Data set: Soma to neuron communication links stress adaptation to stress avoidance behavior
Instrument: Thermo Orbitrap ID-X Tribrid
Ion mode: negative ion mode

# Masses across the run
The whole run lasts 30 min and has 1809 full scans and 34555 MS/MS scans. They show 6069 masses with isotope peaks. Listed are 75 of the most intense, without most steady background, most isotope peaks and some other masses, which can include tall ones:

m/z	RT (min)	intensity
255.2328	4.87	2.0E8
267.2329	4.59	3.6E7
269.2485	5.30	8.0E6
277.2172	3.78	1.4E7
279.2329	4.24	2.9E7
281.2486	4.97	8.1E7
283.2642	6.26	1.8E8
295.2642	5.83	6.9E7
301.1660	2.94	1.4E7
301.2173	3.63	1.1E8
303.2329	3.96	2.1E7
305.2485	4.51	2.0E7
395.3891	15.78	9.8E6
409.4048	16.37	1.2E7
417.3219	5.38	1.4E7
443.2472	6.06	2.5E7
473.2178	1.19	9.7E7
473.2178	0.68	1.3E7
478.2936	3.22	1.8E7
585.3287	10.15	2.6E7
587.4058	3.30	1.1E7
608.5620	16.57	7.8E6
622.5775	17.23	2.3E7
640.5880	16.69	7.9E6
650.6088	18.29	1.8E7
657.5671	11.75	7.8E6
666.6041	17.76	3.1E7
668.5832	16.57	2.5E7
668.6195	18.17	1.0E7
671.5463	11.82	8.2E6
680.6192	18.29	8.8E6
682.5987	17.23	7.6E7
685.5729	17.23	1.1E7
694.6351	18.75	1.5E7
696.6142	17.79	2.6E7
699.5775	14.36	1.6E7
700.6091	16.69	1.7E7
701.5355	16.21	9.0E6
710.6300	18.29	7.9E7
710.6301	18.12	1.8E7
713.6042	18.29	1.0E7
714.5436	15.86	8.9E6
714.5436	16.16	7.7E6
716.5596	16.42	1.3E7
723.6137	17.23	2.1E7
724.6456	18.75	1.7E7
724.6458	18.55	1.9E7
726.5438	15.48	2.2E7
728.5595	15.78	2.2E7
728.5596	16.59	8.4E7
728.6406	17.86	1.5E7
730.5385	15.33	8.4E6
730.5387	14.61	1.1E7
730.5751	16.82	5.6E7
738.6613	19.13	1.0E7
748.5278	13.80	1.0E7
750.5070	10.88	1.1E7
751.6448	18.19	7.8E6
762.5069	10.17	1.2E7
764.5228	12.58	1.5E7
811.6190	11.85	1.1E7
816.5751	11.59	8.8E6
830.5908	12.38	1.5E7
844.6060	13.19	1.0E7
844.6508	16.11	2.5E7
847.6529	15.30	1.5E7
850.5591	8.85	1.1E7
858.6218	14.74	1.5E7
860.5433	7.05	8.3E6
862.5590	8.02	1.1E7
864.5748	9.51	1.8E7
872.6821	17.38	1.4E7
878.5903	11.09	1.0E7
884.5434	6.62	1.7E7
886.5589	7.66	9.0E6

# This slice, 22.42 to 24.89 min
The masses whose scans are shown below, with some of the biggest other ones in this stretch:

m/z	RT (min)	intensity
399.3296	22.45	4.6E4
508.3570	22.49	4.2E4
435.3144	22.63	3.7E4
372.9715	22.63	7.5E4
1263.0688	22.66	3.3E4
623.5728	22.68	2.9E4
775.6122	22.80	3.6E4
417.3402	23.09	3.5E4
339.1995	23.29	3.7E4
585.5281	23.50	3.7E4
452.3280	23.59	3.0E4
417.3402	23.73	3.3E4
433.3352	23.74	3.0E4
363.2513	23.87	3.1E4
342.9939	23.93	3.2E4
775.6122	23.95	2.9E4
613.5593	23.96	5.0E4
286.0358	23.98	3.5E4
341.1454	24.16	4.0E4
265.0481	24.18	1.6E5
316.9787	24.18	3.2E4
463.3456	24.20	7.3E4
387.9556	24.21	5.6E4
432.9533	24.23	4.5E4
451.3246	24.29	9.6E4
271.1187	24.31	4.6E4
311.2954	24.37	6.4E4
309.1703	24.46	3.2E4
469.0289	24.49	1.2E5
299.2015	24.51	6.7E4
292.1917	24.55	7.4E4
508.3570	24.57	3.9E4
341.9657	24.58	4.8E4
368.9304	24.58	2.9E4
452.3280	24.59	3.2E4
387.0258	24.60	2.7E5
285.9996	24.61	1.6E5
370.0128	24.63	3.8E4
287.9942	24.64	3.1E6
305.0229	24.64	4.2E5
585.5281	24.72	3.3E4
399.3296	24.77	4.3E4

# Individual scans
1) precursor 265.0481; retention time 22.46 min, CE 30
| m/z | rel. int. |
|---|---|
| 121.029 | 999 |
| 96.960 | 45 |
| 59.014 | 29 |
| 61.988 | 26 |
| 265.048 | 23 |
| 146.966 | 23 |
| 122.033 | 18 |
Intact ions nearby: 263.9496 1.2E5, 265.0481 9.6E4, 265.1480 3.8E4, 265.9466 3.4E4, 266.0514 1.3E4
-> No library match. Candidate ion formulas, none certain: C9H14O7P-, score 0.79. If right, neutral C9H15O7P, [M-H]-.

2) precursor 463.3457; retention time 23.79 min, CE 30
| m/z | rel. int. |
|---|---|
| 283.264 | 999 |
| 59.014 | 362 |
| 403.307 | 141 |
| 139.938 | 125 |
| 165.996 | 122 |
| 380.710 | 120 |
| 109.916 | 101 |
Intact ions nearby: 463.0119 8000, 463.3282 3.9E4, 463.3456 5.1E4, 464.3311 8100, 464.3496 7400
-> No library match. Candidate ion formulas, none certain: C25H51O5S-, score 0.27.

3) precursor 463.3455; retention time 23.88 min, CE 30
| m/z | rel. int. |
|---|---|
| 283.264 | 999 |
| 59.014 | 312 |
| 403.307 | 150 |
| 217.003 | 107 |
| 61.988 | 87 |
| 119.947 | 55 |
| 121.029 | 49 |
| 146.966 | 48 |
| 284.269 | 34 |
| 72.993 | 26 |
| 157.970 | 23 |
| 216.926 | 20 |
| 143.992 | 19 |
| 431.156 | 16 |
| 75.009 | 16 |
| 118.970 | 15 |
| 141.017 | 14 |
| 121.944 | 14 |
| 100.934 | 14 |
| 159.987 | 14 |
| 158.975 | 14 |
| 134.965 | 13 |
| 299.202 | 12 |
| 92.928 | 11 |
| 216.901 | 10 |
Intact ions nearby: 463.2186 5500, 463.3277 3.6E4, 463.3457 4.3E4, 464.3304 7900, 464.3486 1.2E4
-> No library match. Candidate ion formulas, none certain: C25H51O5S-, score 0.34.

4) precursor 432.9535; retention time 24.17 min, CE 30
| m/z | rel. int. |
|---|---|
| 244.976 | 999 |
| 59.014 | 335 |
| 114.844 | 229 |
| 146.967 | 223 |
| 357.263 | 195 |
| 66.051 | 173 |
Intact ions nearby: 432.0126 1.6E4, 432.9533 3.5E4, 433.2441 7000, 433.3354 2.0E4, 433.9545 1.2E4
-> Reads as inorganic or metal-containing ion. A better scan would help confirm this. The spectrum may be mixed.

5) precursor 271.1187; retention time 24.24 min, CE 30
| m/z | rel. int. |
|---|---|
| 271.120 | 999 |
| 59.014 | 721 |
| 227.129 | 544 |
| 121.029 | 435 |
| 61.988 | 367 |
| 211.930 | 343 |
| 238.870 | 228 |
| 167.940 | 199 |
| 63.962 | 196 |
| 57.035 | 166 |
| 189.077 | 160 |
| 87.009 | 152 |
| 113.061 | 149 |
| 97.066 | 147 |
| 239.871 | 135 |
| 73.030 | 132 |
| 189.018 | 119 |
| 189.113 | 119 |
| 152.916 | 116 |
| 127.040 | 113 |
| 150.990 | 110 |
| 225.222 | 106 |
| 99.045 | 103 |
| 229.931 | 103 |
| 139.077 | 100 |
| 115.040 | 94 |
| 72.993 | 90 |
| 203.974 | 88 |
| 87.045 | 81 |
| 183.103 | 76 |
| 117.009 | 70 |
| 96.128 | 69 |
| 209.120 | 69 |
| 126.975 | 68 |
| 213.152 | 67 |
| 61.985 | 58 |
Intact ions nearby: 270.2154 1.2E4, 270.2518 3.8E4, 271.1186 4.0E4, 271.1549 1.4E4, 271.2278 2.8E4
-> Best ion formula, uncertain: C13H19O6-. The call may need more than this one scan. The spectrum may be mixed.

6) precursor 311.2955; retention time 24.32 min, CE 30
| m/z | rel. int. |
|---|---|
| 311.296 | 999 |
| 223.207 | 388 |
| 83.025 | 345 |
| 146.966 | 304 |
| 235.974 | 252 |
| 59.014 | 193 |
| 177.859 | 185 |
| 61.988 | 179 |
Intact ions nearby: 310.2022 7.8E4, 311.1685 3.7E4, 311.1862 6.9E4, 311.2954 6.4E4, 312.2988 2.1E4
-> Best ion formula, uncertain: C20H39O2-. A better scan would help confirm this. The spectrum may be mixed.

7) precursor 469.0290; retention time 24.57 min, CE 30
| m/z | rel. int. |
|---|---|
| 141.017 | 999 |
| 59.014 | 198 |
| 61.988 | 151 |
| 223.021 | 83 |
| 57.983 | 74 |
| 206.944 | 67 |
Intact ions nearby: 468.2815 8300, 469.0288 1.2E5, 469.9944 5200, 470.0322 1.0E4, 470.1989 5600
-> Likely salt cluster ion: C12H18O12Na5-.

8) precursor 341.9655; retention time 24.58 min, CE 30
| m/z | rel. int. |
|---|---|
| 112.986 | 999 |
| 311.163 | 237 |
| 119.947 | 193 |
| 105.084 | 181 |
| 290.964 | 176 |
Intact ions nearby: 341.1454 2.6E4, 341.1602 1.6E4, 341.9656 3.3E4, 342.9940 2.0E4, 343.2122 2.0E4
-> Reads as inorganic or metal-containing ion. The spectrum may be mixed.

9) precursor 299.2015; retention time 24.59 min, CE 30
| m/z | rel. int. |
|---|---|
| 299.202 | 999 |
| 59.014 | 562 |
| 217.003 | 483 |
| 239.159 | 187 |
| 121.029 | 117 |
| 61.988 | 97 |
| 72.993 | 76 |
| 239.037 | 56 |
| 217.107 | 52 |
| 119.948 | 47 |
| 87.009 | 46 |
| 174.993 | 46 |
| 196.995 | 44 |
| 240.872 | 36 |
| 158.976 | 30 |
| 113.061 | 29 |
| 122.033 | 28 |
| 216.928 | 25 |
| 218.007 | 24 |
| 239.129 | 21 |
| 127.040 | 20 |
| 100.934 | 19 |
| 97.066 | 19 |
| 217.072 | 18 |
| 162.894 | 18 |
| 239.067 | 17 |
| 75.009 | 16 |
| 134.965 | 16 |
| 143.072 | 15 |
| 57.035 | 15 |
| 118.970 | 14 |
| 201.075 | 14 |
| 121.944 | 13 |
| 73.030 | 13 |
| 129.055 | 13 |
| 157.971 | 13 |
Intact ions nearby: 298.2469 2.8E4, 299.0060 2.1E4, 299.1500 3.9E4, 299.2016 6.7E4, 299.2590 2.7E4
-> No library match. No formula scored well. The spectrum may be mixed.

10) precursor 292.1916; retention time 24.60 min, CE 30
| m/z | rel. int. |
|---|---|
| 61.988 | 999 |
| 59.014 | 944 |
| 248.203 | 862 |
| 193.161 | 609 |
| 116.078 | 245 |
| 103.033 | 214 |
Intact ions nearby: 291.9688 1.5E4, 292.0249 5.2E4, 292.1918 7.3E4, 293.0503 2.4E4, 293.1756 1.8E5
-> Composition C17H26NO3-; not identified further. Another ion of the same compound would help confirm this.

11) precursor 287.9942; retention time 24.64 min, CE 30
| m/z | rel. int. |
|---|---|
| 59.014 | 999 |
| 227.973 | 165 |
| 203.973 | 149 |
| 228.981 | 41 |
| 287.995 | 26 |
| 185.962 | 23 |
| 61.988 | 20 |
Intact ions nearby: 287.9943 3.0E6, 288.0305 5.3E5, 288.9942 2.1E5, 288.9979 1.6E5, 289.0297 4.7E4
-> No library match. Candidate ion formulas, none certain: C8H8N3O5P2-, score 0.68. If right, neutral C8H9N3O5P2, [M-H]-. Losses from the precursor: C2H4O2 to 227.973.

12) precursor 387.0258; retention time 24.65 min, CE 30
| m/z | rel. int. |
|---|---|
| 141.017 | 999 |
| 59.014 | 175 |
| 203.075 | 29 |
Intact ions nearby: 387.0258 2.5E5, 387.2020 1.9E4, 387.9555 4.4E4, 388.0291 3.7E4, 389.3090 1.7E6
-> Likely salt cluster ion: C10H15O10Na4-. A better scan would help confirm this.

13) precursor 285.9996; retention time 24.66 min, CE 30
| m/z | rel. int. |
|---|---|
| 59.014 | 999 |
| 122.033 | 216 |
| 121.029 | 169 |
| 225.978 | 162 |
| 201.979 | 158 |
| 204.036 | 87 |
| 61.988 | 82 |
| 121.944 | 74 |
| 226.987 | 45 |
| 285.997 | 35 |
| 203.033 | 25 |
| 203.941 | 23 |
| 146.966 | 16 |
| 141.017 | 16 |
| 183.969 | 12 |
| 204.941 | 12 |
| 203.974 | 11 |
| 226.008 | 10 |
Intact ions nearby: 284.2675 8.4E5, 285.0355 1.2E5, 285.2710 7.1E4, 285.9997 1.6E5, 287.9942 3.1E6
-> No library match. Candidate ion formulas, none certain: C5H10N3O7P2-, score 0.22; C7H10Cl2N3O5-, score 0.15. Losses from the precursor: C2H4O2 to 225.978.

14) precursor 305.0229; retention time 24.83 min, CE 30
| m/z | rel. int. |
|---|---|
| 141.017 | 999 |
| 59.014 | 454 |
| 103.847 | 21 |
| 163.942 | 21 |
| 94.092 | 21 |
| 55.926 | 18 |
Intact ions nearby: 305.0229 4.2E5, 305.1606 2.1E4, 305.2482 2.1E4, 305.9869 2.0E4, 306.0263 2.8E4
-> Likely salt cluster ion: C8H12O8Na3-. A better scan would help confirm this.

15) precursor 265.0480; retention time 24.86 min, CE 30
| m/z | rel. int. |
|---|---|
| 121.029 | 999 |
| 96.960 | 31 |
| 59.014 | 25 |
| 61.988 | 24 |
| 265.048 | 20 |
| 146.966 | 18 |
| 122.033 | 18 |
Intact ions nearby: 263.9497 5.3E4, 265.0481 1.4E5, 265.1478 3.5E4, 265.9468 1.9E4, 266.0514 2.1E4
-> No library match. Candidate ion formulas, none certain: C9H14O7P-, score 0.83. If right, neutral C9H15O7P, [M-H]-.

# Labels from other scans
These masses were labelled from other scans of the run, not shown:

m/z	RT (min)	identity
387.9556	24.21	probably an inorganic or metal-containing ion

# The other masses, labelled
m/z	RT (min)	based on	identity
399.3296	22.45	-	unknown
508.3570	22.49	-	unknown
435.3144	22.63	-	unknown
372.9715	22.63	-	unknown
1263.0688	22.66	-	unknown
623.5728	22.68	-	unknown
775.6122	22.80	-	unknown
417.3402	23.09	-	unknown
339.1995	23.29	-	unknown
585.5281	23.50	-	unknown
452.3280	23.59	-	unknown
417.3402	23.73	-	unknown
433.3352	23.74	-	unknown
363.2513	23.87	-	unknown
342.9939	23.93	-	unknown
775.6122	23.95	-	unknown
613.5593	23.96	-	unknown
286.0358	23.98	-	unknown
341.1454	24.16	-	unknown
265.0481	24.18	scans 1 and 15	unknown
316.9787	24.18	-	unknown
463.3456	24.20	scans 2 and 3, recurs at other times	unknown (perhaps background, or a peak's tail)
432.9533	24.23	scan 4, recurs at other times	probably an inorganic or metal-containing ion (perhaps background, or a peak's tail)
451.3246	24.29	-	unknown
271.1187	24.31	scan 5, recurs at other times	tentatively C13H19O6- (the spectrum may be mixed) (perhaps background, or a peak's tail)
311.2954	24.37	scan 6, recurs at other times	tentatively C20H39O2- (the spectrum may be mixed) (perhaps background, or a peak's tail)
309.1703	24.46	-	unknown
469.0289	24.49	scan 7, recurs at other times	probably a salt cluster ion (perhaps background, or a peak's tail)
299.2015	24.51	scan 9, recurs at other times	unknown (perhaps background, or a peak's tail)
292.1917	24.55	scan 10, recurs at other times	probably C17H26NO3- (perhaps background, or a peak's tail)
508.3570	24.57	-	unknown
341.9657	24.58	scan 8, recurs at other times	probably an inorganic or metal-containing ion (perhaps background, or a peak's tail)
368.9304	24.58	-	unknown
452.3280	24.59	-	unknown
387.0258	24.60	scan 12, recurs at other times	probably a salt cluster ion (perhaps background, or a peak's tail)
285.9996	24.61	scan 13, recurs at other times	unknown (perhaps background, or a peak's tail)
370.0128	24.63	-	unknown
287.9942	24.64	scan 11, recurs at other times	unknown (perhaps background, or a peak's tail)
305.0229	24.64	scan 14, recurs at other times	probably a salt cluster ion (perhaps background, or a peak's tail)
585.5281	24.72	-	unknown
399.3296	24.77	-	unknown